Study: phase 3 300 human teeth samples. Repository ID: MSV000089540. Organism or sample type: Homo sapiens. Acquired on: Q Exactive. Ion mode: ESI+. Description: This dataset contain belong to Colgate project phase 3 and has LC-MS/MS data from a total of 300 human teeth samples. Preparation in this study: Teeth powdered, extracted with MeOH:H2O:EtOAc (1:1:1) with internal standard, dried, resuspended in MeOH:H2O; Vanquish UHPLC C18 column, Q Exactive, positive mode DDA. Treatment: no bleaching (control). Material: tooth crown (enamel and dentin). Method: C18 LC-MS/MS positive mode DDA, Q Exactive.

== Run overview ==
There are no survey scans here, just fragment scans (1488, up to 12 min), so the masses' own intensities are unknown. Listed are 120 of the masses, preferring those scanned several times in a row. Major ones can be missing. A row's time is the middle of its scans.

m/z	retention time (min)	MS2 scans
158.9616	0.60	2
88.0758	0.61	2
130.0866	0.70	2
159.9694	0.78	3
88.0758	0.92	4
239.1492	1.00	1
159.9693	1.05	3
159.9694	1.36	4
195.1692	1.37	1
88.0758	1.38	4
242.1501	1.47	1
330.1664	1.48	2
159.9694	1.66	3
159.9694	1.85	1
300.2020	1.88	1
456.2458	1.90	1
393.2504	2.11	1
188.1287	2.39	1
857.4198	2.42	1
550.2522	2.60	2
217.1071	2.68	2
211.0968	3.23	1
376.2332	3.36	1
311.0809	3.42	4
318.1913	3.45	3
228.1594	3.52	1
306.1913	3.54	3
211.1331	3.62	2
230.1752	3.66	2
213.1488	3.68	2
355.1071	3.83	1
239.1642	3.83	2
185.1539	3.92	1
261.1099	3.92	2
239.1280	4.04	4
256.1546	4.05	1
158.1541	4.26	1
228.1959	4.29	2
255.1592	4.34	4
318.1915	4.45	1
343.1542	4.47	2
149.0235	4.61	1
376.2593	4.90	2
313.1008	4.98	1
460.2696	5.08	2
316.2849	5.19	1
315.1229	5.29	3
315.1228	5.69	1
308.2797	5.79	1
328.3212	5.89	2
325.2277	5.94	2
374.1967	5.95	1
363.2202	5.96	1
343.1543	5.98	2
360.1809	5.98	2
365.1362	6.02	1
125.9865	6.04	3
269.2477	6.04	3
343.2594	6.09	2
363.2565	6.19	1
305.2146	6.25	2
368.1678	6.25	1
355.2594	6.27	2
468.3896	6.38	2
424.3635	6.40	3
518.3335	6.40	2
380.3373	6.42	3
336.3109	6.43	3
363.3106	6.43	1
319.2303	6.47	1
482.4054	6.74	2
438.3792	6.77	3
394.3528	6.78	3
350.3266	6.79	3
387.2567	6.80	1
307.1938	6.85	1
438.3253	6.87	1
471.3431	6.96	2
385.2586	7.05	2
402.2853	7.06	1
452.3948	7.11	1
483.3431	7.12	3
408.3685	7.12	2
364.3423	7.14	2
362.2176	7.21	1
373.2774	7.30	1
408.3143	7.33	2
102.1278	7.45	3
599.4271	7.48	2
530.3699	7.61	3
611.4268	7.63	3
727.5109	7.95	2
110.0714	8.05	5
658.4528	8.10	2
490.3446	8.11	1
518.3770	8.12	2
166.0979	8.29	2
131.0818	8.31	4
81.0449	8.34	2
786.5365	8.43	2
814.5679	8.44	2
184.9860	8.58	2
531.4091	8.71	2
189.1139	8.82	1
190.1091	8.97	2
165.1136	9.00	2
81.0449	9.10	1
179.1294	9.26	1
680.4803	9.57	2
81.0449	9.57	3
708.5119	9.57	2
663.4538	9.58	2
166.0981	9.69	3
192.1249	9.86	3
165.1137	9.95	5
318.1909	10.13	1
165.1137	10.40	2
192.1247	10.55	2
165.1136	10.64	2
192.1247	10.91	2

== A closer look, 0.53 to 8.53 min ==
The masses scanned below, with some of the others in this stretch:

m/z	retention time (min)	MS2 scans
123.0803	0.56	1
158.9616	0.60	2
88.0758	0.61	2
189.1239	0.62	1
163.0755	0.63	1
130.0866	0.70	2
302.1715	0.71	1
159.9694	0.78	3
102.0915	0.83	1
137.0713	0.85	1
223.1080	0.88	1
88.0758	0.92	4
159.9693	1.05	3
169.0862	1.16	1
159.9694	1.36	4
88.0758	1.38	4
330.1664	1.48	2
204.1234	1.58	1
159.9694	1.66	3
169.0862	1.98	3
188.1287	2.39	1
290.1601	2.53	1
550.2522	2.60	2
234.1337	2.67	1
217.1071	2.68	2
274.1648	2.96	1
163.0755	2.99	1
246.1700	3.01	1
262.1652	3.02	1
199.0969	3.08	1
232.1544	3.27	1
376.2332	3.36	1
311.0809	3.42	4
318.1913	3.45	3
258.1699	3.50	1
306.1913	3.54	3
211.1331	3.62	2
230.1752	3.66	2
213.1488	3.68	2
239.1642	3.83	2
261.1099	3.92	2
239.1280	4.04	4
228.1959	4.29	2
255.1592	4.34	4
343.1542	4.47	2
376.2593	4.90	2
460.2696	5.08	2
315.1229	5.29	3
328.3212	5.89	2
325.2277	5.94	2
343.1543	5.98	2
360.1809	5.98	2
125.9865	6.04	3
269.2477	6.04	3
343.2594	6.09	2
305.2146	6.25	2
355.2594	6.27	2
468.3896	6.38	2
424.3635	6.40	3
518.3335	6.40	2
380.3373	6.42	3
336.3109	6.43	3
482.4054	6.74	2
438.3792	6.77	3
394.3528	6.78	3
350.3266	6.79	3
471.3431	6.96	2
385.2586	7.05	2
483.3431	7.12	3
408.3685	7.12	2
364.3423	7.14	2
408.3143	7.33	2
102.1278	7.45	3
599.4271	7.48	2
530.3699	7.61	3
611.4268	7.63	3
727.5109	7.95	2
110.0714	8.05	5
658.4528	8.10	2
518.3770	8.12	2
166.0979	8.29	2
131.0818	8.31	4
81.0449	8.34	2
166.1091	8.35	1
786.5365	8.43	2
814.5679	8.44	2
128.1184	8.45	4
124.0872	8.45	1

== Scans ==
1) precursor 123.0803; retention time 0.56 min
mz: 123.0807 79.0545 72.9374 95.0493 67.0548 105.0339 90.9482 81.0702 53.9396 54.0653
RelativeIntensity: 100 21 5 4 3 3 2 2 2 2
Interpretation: C8H11O+; most likely C8H10O as [M+H]+. No structure assigned.
Annotated peaks: 67.0548 = C5H7+ (loss of C3H4O); 79.0545 = C6H7+ (loss of C2H4O); 81.0702 = C6H9+ (loss of C2H2O); 95.0493 = C6H7O+ (loss of C2H4); 123.0807 = C8H11O+ (precursor)

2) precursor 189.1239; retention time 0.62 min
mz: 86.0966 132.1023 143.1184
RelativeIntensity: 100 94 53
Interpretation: C8H17N2O3+; most likely C8H16N2O3 as [M+H]+. No structure assigned. Class: Carboxylic acids and derivatives.
Possible structures for C8H16N2O3 [M+H]+ (probability): Gly-Ile, CCC(C)C(NC(=O)CN)C(=O)O 0.16; Gly-Leu, CC(C)CC(NC(=O)CN)C(=O)O 0.12; other 0.72
Annotated peaks: 86.0966 = C5H12N+; 132.1023 = C6H14NO2+ (loss of C2H3NO); 143.1184 = C7H15N2O+ (loss of CH2O2)

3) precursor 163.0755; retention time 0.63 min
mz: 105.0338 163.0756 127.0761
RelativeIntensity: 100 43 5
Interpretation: Composition C10H11O2+; not identified further.
Possible structures (probability): Allyl benzoate, C=CCOC(=O)c1ccccc1 as [M+H]+ 0.21; Benzoylacetone, CC(=O)CC(=O)c1ccccc1 as [M+H]+ 0.11; 3-hydroxypropyl benzoate, O=C(OCCCO)c1ccccc1 as [M+H-H2O]+ 0.06; other 0.62
Annotated peaks: 105.0338 = C7H5O+ (loss of C3H6O); 163.0756 = C10H11O2+ (precursor)

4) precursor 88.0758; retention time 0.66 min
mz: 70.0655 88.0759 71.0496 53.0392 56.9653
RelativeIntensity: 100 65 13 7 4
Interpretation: C4H10NO+; most likely C4H9NO as [M+H]+. No structure assigned.
Possible structures for C4H9NO [M+H]+ (probability): 3-iminobutan-2-ol, CC(=N)C(C)O 0.12; 4-iminobutan-2-ol, CC(O)CC=N 0.08; 4-iminobutan-1-ol, N=CCCCO 0.05; other 0.75
Annotated peaks: 53.0392 = C4H5+ (loss of H2O + NH3); 70.0655 = C4H8N+ (loss of H2O); 71.0496 = C4H7O+ (loss of NH3); 88.0759 = C4H10NO+ (precursor)

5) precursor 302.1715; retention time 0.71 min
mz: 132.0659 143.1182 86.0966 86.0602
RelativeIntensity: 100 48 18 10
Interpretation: C13H24N3O5+; most likely C13H23N3O5 as [M+H]+. No structure assigned. Class: Carboxylic acids and derivatives.
Possible structures for C13H23N3O5 [M+H]+ (probability): CC(C)CC(NC(=O)CN)C(=O)N1CC(O)CC1C(=O)O 0.27; CCC(C)C(NC(=O)CN)C(=O)N1CC(O)CC1C(=O)O (in silico) 0.06; other 0.67
Annotated peaks: 86.0602 = C4H8NO+; 86.0966 = C5H12N+; 132.0659 = C5H10NO3+; 143.1182 = C7H15N2O+

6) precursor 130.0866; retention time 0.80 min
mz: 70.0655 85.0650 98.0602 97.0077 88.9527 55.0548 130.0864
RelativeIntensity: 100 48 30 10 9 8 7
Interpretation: Composition C6H12NO2+; not identified further.
Annotated peaks: 55.0548 = C4H7+ (loss of C2H5NO2); 70.0655 = C4H8N+ (loss of C2H4O2); 85.0650 = C5H9O+ (loss of CH3NO); 98.0602 = C5H8NO+ (loss of CH4O); 130.0864 = C6H12NO2+ (precursor)

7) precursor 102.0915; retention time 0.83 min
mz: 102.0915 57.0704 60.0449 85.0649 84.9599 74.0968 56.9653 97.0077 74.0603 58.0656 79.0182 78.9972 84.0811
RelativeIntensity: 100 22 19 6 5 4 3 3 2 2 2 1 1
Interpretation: Composition C5H12NO+; not identified further.
Annotated peaks: 57.0704 = C4H9+ (loss of CH3NO); 58.0656 = C3H8N+ (loss of C2H4O); 60.0449 = C2H6NO+ (loss of C3H6); 74.0603 = C3H8NO+ (loss of C2H4); 74.0968 = C4H12N+ (loss of CO); 84.0811 = C5H10N+ (loss of H2O); 85.0649 = C5H9O+ (loss of NH3); 102.0915 = C5H12NO+ (precursor)

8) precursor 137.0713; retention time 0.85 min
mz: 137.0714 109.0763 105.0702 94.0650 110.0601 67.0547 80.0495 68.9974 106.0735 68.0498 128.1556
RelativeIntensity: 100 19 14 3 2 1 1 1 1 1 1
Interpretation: Composition C7H9N2O+; not identified further.
Annotated peaks: 67.0547 = C5H7+ (loss of C2H2N2O); 68.0498 = C4H6N+ (loss of C3H3NO); 80.0495 = C5H6N+ (loss of C2H3NO); 94.0650 = C6H8N+ (loss of HNCO); 109.0763 = C6H9N2+ (loss of CO); 110.0601 = C6H8NO+ (loss of HCN); 137.0714 = C7H9N2O+ (precursor)

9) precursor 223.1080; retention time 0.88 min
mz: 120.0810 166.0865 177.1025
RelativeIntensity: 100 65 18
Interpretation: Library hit: Glycyl-L-phenylalanine; C11H14N2O3; [M+H]+; NCC(=O)NC(Cc1ccccc1)C(=O)O. Belongs to Organic acids and derivatives > Carboxylic acids and derivatives.
Annotated peaks: 120.0810 = C8H10N+ phenylalanine immonium; 166.0865 = C9H12NO2+ (loss of C2H3NO); 177.1025 = C10H13N2O+ (loss of CH2O2)

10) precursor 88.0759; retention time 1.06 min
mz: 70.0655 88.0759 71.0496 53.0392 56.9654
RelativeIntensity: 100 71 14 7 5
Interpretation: C4H10NO+; most likely C4H9NO as [M+H]+. No structure assigned.
Possible structures for C4H9NO [M+H]+ (probability): 3-aminobut-3-en-2-ol, C=C(N)C(C)O 0.12; 1-aminobut-3-en-1-ol, C=CCC(N)O 0.04; 2-methylazetidin-2-ol, CC1(O)CCN1 0.04; other 0.80
Annotated peaks: 53.0392 = C4H5+ (loss of H2O + NH3); 70.0655 = C4H8N+ (loss of H2O); 71.0496 = C4H7O+ (loss of NH3); 88.0759 = C4H10NO+ (precursor)

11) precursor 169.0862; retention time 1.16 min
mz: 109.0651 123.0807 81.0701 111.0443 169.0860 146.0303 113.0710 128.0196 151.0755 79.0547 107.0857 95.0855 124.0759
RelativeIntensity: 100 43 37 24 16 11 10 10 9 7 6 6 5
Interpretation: C9H13O3+; most likely C9H12O3 as [M+H]+. No structure assigned.
Possible structures for C9H12O3 [M+H]+ (probability): 3-methyl-2-(3-oxobutyl)-2H-furan-5-one, CC(=O)CCC1OC(=O)C=C1C 0.13; 3,5-dimethyl-5-(2-oxopropyl)furan-2-one, CC(=O)CC1(C)C=C(C)C(=O)O1 0.05; CC(=O)CCC1=C(C)COC1=O (in silico) 0.04; other 0.78
Annotated peaks: 79.0547 = C6H7+ (loss of C3H6O3); 81.0701 = C6H9+ (loss of C3H4O3); 95.0855 = C7H11+ (loss of C2H2O3); 107.0857 = C8H11+ (loss of CH2O3); 109.0651 = C7H9O+ (loss of C2H4O2); 111.0443 = C6H7O2+ (loss of C3H6O); 123.0807 = C8H11O+ (loss of CH2O2); 151.0755 = C9H11O2+ (loss of H2O); 169.0860 = C9H13O3+ (precursor)

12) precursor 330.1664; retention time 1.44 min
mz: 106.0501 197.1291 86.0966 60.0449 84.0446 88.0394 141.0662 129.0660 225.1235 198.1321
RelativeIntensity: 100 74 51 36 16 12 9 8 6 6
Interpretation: Composition C14H24N3O6+; not identified further. Class: Carboxylic acids and derivatives.
Possible structures (probability): Glu-Leu-Ser, CC(C)CC(NC(=O)C(N)CCC(=O)O)C(=O)NC(CO)C(=O)O as [M+H-H2O]+ 0.12; CC(C)CC(NC(=O)C1CCC(=O)N1)C(=O)NC(CO)C(=O)O as [M+H]+ (in silico) 0.07; Glu-Ile-Ser, CCC(C)C(NC(=O)C(N)CCC(=O)O)C(=O)NC(CO)C(=O)O as [M+H-H2O]+ 0.04; other 0.77
Annotated peaks: 60.0449 = C2H6NO+; 84.0446 = C4H6NO+; 86.0966 = C5H12N+; 88.0394 = C3H6NO2+; 106.0501 = C3H8NO3+; 129.0660 = C5H9N2O2+; 141.0662 = C6H9N2O2+; 197.1291 = C10H17N2O2+; 225.1235 = C11H17N2O3+

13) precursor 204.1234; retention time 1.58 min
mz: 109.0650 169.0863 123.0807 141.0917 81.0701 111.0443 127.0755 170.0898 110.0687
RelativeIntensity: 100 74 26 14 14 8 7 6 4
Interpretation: Composition C9H18NO4+; not identified further. Class: Lactones.
Annotated peaks: 81.0701 = C6H9+; 109.0650 = C7H9O+; 111.0443 = C6H7O2+; 123.0807 = C8H11O+; 127.0755 = C7H11O2+ (loss of C2H7NO2); 141.0917 = C8H13O2+ (loss of CH5NO2); 169.0863 = C9H13O3+ (loss of H2O + NH3)

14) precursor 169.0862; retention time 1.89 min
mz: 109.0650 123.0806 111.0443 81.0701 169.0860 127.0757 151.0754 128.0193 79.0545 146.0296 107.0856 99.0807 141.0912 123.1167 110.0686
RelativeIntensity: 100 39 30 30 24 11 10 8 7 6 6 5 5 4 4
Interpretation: C9H13O3+; most likely C9H12O3 as [M+H]+. No structure assigned.
Possible structures for C9H12O3 [M+H]+ (probability): 3-methyl-2-(3-oxobutyl)-2H-furan-5-one, CC(=O)CCC1OC(=O)C=C1C 0.13; 3,5-dimethyl-5-(2-oxopropyl)furan-2-one, CC(=O)CC1(C)C=C(C)C(=O)O1 0.05; CC(=O)CCC1=C(C)COC1=O (in silico) 0.04; other 0.78
Annotated peaks: 79.0545 = C6H7+ (loss of C3H6O3); 81.0701 = C6H9+ (loss of C3H4O3); 99.0807 = C6H11O+ (loss of C3H2O2); 107.0856 = C8H11+ (loss of CH2O3); 109.0650 = C7H9O+ (loss of C2H4O2); 111.0443 = C6H7O2+ (loss of C3H6O); 123.0806 = C8H11O+ (loss of CH2O2); 127.0757 = C7H11O2+ (loss of C2H2O); 141.0912 = C8H13O2+ (loss of CO); 151.0754 = C9H11O2+ (loss of H2O); 169.0860 = C9H13O3+ (precursor)

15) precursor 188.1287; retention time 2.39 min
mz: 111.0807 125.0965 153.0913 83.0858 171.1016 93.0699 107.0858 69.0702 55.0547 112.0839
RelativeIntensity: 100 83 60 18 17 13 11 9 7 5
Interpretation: Composition C9H18NO3+; not identified further. Class: Lactones.
Annotated peaks: 55.0547 = C4H7+; 69.0702 = C5H9+; 83.0858 = C6H11+; 93.0699 = C7H9+; 107.0858 = C8H11+; 111.0807 = C7H11O+ (loss of C2H7NO2); 125.0965 = C8H13O+ (loss of CH5NO2); 153.0913 = C9H13O2+ (loss of H2O + NH3); 171.1016 = C9H15O3+ (loss of NH3)

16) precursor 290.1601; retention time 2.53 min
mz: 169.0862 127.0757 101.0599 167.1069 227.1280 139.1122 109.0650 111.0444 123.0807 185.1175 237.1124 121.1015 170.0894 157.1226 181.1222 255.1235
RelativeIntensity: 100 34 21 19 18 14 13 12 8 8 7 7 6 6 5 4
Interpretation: Composition C13H24NO6+; not identified further.
Annotated peaks: 101.0599 = C5H9O2+; 109.0650 = C7H9O+; 111.0444 = C6H7O2+; 121.1015 = C9H13+; 123.0807 = C8H11O+; 127.0757 = C7H11O2+; 139.1122 = C9H15O+; 157.1226 = C9H17O2+; 167.1069 = C10H15O2+; 169.0862 = C9H13O3+; 181.1222 = C11H17O2+; 185.1175 = C10H17O3+; 227.1280 = C12H19O4+ (loss of CH5NO2); 237.1124 = C13H17O4+ (loss of 2 H2O + NH3); 255.1235 = C13H19O5+ (loss of H2O + NH3)

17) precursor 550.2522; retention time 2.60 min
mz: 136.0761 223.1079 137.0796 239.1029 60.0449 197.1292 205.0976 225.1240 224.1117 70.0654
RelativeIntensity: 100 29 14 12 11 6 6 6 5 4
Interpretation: C25H36N5O9+; most likely C25H35N5O9 as [M+H]+. No structure assigned. Class: Polypeptides.
Possible structures for C25H35N5O9 [M+H]+ (probability): CC(C)CC(NC(=O)C1CCC(=O)N1)C(=O)NC(CO)C(=O)NC(Cc1ccc(O)cc1)C(=O)NCC(=O)O (in silico) 0.12; CCC(C)C(NC(=O)C1CCC(=O)N1)C(=O)NC(CO)C(=O)NC(Cc1ccc(O)cc1)C(=O)NCC(=O)O (in silico) 0.04; other 0.84
Annotated peaks: 60.0449 = C2H6NO+; 70.0654 = C4H8N+; 136.0761 = C8H10NO+; 197.1292 = C10H17N2O2+; 205.0976 = C11H13N2O2+; 223.1079 = C11H15N2O3+; 225.1240 = C11H17N2O3+; 239.1029 = C11H15N2O4+

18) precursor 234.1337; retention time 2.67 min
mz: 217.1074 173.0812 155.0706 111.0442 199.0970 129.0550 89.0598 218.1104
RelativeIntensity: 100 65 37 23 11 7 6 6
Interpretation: Composition C10H20NO5+; not identified further.
Annotated peaks: 89.0598 = C4H9O2+; 111.0442 = C6H7O2+; 129.0550 = C6H9O3+; 155.0706 = C8H11O3+; 173.0812 = C8H13O4+ (loss of C2H7NO); 199.0970 = C10H15O4+ (loss of H2O + NH3); 217.1074 = C10H17O5+ (loss of NH3)

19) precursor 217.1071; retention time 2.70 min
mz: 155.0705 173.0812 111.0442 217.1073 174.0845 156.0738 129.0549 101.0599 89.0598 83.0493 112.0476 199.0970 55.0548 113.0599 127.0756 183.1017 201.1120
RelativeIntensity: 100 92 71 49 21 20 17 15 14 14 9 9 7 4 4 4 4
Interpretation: Composition C10H17O5+; not identified further.
Annotated peaks: 55.0548 = C4H7+; 83.0493 = C5H7O+; 89.0598 = C4H9O2+; 101.0599 = C5H9O2+; 111.0442 = C6H7O2+; 113.0599 = C6H9O2+; 127.0756 = C7H11O2+ (loss of C3H6O3); 129.0549 = C6H9O3+ (loss of C4H8O2); 155.0705 = C8H11O3+ (loss of C2H6O2); 173.0812 = C8H13O4+ (loss of C2H4O); 199.0970 = C10H15O4+ (loss of H2O); 217.1073 = C10H17O5+ (precursor)

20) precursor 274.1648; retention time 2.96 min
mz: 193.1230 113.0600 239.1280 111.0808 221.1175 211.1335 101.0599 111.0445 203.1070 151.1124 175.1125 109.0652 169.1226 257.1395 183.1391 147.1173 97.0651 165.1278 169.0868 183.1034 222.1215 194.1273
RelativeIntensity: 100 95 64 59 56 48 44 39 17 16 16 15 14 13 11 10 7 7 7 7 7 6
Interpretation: Composition C13H24NO5+; not identified further.
Annotated peaks: 97.0651 = C6H9O+; 101.0599 = C5H9O2+; 109.0652 = C7H9O+; 111.0445 = C6H7O2+; 111.0808 = C7H11O+; 113.0600 = C6H9O2+; 147.1173 = C11H15+; 151.1124 = C10H15O+; 165.1278 = C11H17O+; 169.0868 = C9H13O3+; 169.1226 = C10H17O2+; 175.1125 = C12H15O+; 183.1391 = C11H19O2+ (loss of C2H5NO3); 193.1230 = C12H17O2+; 203.1070 = C13H15O2+; 211.1335 = C12H19O3+ (loss of CH5NO2); 221.1175 = C13H17O3+ (loss of 2 H2O + NH3); 239.1280 = C13H19O4+ (loss of H2O + NH3); 257.1395 = C13H21O5+ (loss of NH3)

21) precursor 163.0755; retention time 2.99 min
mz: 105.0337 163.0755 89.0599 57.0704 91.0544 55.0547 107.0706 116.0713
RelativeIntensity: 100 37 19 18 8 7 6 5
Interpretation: Composition C10H11O2+; not identified further.
Annotated peaks: 55.0547 = C4H7+; 91.0544 = C7H7+ (loss of C3H4O2); 105.0337 = C7H5O+ (loss of C3H6O); 163.0755 = C10H11O2+ (precursor)

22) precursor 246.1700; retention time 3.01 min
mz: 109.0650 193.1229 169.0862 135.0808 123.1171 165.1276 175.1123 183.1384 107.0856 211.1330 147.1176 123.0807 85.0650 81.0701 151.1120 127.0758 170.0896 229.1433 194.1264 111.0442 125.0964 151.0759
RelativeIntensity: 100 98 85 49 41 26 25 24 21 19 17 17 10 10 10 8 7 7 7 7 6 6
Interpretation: Composition C12H24NO4+; not identified further.
Annotated peaks: 81.0701 = C6H9+; 85.0650 = C5H9O+; 107.0856 = C8H11+; 109.0650 = C7H9O+; 111.0442 = C6H7O2+; 123.0807 = C8H11O+; 123.1171 = C9H15+; 125.0964 = C8H13O+; 127.0758 = C7H11O2+; 135.0808 = C9H11O+; 147.1176 = C11H15+; 151.0759 = C9H11O2+; 151.1120 = C10H15O+; 165.1276 = C11H17O+; 169.0862 = C9H13O3+; 175.1123 = C12H15O+; 183.1384 = C11H19O2+ (loss of CH5NO2); 193.1229 = C12H17O2+ (loss of 2 H2O + NH3); 211.1330 = C12H19O3+ (loss of H2O + NH3); 229.1433 = C12H21O4+ (loss of NH3)

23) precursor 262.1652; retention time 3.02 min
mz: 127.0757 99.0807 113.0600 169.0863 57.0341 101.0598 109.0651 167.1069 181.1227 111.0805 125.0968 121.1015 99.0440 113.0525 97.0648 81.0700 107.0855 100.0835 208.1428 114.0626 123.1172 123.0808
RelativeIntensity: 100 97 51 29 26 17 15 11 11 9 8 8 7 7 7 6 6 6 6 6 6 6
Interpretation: C12H24NO5+; most likely C12H20O5 as [M+NH4]+. No structure assigned.
Annotated peaks: 57.0341 = C3H5O+; 81.0700 = C6H9+; 97.0648 = C6H9O+; 99.0440 = C5H7O2+; 99.0807 = C6H11O+; 101.0598 = C5H9O2+; 107.0855 = C8H11+; 109.0651 = C7H9O+; 111.0805 = C7H11O+; 113.0600 = C6H9O2+; 121.1015 = C9H13+; 123.0808 = C8H11O+; 123.1172 = C9H15+; 125.0968 = C8H13O+; 127.0757 = C7H11O2+; 167.1069 = C10H15O2+; 169.0863 = C9H13O3+; 181.1227 = C11H17O2+

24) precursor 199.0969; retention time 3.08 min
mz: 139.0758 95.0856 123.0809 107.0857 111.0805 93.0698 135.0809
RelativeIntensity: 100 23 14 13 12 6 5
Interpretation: C10H15O4+; most likely C10H14O4 as [M+H]+. No structure assigned.
Annotated peaks: 93.0698 = C7H9+; 95.0856 = C7H11+; 107.0857 = C8H11+ (loss of C2H4O4); 111.0805 = C7H11O+ (loss of C3H4O3); 123.0809 = C8H11O+ (loss of C2H4O3); 135.0809 = C9H11O+ (loss of CH2O2 + H2O); 139.0758 = C8H11O2+ (loss of C2H4O2)

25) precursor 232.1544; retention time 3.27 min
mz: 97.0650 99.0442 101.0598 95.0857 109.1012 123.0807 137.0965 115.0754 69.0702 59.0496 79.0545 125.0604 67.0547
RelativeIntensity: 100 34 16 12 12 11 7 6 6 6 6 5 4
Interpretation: Composition C11H22NO4+; not identified further.
Annotated peaks: 59.0496 = C3H7O+; 67.0547 = C5H7+; 69.0702 = C5H9+; 79.0545 = C6H7+; 95.0857 = C7H11+; 97.0650 = C6H9O+; 99.0442 = C5H7O2+; 101.0598 = C5H9O2+; 109.1012 = C8H13+; 115.0754 = C6H11O2+; 123.0807 = C8H11O+; 125.0604 = C7H9O2+; 137.0965 = C9H13O+

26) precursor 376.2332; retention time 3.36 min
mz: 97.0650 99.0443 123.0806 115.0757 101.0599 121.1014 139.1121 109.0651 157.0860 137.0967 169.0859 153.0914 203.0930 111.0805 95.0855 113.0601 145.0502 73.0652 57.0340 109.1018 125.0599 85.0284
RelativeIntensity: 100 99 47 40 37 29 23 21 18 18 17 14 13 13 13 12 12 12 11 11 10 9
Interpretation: C18H34NO7+; most likely C18H30O7 as [M+NH4]+. No structure assigned.
Annotated peaks: 57.0340 = C3H5O+; 73.0652 = C4H9O+; 85.0284 = C4H5O2+; 95.0855 = C7H11+; 97.0650 = C6H9O+; 99.0443 = C5H7O2+; 101.0599 = C5H9O2+; 109.0651 = C7H9O+; 109.1018 = C8H13+; 111.0805 = C7H11O+; 113.0601 = C6H9O2+; 115.0757 = C6H11O2+; 121.1014 = C9H13+; 123.0806 = C8H11O+; 125.0599 = C7H9O2+; 137.0967 = C9H13O+; 139.1121 = C9H15O+; 145.0502 = C6H9O4+; 153.0914 = C9H13O2+; 157.0860 = C8H13O3+; 169.0859 = C9H13O3+

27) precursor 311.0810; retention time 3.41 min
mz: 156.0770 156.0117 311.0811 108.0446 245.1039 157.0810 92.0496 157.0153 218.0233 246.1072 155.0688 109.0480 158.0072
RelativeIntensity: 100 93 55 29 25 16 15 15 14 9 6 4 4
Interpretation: C12H14N4O4S, seen as [M+H]+. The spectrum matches Sulfadimethoxine, COc1cc(NS(=O)(=O)c2ccc(N)cc2)nc(OC)n1 (MSI level 2). The isomer Sulfadoxine (COc1ncnc(NS(=O)(=O)c2ccc(N)cc2)c1OC) fits about as well. (Benzenoids / Benzene and substituted derivatives).
Annotated peaks: 92.0496 = C6H6N+; 108.0446 = C6H6NO+; 156.0117 = C6H6NO2S+; 156.0770 = C6H10N3O2+; 218.0233 = C6H8N3O4S+ (loss of C6H7N); 245.1039 = C12H13N4O2+ (loss of H2O2S); 311.0811 = C12H15N4O4S+ (precursor)

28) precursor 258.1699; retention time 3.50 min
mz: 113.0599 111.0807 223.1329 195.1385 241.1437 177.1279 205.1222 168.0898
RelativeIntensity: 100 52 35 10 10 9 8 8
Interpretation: Composition C13H24NO4+; not identified further. Class: Lactones.
Annotated peaks: 111.0807 = C7H11O+; 113.0599 = C6H9O2+; 177.1279 = C12H17O+; 195.1385 = C12H19O2+ (loss of CH5NO2); 205.1222 = C13H17O2+ (loss of 2 H2O + NH3); 223.1329 = C13H19O3+ (loss of H2O + NH3); 241.1437 = C13H21O4+ (loss of NH3)

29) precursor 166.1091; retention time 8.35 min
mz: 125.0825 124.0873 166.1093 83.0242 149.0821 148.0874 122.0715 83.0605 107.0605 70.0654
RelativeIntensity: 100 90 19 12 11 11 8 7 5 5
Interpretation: Composition C7H12N5+; not identified further.
Annotated peaks: 70.0654 = C4H8N+ (loss of C3H4N4); 83.0605 = C4H7N2+ (loss of C3H5N3); 107.0605 = C6H7N2+ (loss of CH5N3); 122.0715 = C6H8N3+ (loss of CH4N2); 124.0873 = C6H10N3+ (loss of CH2N2); 125.0825 = C5H9N4+ (loss of C2H3N); 149.0821 = C7H9N4+ (loss of NH3); 166.1093 = C7H12N5+ (precursor)

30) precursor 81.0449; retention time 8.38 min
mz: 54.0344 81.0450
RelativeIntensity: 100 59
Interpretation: Composition C4H5N2+; not identified further. May be an in-source fragment.
Annotated peaks: 54.0344 = C3H4N+ (loss of HCN); 81.0450 = C4H5N2+ (precursor)

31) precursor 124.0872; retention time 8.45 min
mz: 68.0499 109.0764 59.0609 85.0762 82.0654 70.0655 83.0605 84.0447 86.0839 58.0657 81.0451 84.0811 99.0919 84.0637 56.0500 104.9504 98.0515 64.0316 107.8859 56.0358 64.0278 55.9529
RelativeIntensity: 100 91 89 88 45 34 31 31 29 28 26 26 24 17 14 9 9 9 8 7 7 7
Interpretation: Composition C6H10N3+; not identified further.
Annotated peaks: 56.0500 = C3H6N+ (loss of C3H4N2); 58.0657 = C3H8N+ (loss of C3H2N2); 59.0609 = C2H7N2+ (loss of C4H3N); 68.0499 = C4H6N+ (loss of C2H4N2); 70.0655 = C4H8N+ (loss of C2H2N2); 81.0451 = C4H5N2+ (loss of C2H5N); 82.0654 = C5H8N+ (loss of CH2N2); 83.0605 = C4H7N2+ (loss of C2H3N); 84.0811 = C5H10N+ (loss of CN2); 85.0762 = C4H9N2+ (loss of C2HN)

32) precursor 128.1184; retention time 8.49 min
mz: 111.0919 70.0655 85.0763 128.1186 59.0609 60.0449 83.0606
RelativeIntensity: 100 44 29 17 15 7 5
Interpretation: Composition C6H14N3+; not identified further.
Possible structures for C6H13N3 [M+H]+ (probability): 2-(2-methyl-4,5-dihydroimidazol-1-yl)ethanamine, CC1=NCCN1CCN 0.10; other 0.90
Annotated peaks: 59.0609 = C2H7N2+ (loss of C4H7N); 70.0655 = C4H8N+ (loss of C2H6N2); 83.0606 = C4H7N2+ (loss of C2H7N); 85.0763 = C4H9N2+ (loss of C2H5N); 111.0919 = C6H11N2+ (loss of NH3); 128.1186 = C6H14N3+ (precursor)

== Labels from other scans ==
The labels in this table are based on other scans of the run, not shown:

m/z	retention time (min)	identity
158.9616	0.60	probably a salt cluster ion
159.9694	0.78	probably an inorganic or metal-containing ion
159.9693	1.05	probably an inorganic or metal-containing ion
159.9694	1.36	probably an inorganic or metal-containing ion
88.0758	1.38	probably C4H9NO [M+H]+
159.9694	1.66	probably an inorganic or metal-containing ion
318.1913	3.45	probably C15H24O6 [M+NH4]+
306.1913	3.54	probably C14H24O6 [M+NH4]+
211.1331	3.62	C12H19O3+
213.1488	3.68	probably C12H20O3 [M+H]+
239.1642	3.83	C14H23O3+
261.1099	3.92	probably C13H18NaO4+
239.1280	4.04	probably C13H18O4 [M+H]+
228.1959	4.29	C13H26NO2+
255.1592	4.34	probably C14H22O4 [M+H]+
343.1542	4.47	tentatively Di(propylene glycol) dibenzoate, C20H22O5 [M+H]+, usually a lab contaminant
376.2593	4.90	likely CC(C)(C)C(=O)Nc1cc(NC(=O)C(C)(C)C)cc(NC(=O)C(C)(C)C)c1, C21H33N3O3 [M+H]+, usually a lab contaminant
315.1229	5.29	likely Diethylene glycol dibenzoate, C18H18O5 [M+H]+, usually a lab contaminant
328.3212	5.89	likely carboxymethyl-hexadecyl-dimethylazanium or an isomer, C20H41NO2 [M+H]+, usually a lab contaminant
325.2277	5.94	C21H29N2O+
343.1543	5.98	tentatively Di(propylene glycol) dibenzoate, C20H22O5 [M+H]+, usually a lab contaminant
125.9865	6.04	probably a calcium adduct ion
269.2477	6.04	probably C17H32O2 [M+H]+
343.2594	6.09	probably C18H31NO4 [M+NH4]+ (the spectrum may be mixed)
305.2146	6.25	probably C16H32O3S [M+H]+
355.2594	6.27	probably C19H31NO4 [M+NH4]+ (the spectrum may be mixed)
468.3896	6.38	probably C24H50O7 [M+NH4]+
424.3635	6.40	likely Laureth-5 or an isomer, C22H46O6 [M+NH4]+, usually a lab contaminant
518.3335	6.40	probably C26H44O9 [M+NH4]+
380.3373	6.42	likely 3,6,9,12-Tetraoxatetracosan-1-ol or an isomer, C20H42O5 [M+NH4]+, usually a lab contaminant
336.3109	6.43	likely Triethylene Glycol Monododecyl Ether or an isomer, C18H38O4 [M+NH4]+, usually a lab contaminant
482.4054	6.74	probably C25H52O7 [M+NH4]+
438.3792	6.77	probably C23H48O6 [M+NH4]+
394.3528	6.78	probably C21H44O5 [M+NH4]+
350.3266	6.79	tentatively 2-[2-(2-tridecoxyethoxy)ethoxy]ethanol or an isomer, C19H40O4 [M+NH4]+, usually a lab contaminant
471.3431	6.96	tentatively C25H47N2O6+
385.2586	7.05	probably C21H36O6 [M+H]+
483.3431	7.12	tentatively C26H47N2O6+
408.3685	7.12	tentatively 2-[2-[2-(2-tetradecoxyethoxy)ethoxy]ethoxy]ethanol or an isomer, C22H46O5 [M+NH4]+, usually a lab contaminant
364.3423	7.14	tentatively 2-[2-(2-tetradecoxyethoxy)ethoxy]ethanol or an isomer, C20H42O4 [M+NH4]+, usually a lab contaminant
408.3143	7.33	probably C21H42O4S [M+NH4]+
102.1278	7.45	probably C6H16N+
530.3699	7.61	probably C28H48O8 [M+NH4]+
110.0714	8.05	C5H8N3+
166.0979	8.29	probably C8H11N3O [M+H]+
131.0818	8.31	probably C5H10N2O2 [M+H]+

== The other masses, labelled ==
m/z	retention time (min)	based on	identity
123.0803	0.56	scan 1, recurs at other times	probably C8H10O [M+H]+ (perhaps background, or a peak's tail)
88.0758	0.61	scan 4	probably C4H9NO [M+H]+
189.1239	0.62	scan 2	probably C8H16N2O3 [M+H]+
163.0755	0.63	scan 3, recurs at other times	C10H11O2+ (perhaps background, or a peak's tail)
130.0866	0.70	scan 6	C6H12NO2+
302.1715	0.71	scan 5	probably C13H23N3O5 [M+H]+
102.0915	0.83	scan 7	C5H12NO+
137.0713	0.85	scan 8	C7H9N2O+
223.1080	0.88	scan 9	putatively Glycyl-L-phenylalanine, C11H14N2O3 [M+H]+
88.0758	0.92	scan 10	probably C4H9NO [M+H]+
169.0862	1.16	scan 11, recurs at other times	probably C9H12O3 [M+H]+ (perhaps background, or a peak's tail)
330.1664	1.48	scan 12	C14H24N3O6+
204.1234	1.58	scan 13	C9H18NO4+
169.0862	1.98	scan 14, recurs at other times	probably C9H12O3 [M+H]+ (perhaps background, or a peak's tail)
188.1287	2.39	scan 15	C9H18NO3+
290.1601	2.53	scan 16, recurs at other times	C13H24NO6+ (perhaps background, or a peak's tail)
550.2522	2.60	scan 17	probably C25H35N5O9 [M+H]+
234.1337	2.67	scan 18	C10H20NO5+
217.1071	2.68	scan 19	C10H17O5+
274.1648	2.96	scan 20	C13H24NO5+
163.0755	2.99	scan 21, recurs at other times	C10H11O2+ (perhaps background, or a peak's tail)
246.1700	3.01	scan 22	C12H24NO4+
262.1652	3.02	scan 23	probably C12H20O5 [M+NH4]+
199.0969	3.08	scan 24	probably C10H14O4 [M+H]+
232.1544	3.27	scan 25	C11H22NO4+
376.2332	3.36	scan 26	probably C18H30O7 [M+NH4]+
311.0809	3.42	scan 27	putatively Sulfadimethoxine or an isomer, C12H14N4O4S [M+H]+, often an added standard
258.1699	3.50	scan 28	C13H24NO4+
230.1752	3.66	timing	probably [M+NH4]+ of the molecule that gives 213.1488 (C12H20O3)
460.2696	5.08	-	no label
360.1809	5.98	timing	probably [M+NH4]+ of the molecule that gives 343.1543 (tentatively Di(propylene glycol) dibenzoate), usually a lab contaminant
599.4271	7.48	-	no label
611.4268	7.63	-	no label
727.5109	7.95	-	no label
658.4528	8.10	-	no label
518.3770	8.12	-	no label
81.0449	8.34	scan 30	C4H5N2+
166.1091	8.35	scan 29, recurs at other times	C7H12N5+ (perhaps background, or a peak's tail)
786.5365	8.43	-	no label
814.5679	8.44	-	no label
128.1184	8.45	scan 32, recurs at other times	C6H14N3+ (perhaps background, or a peak's tail)
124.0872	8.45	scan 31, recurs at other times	C6H10N3+ (perhaps background, or a peak's tail)

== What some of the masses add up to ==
- At 3.68 min, 2 masses probably come from one molecule, C12H20O3: 213.1488 [M+H]+ and 230.1752 [M+NH4]+.
- At 5.98 min, 2 masses probably come from one molecule, tentatively Di(propylene glycol) dibenzoate (C20H22O5), usually a lab contaminant: 343.1543 [M+H]+ and 360.1809 [M+NH4]+.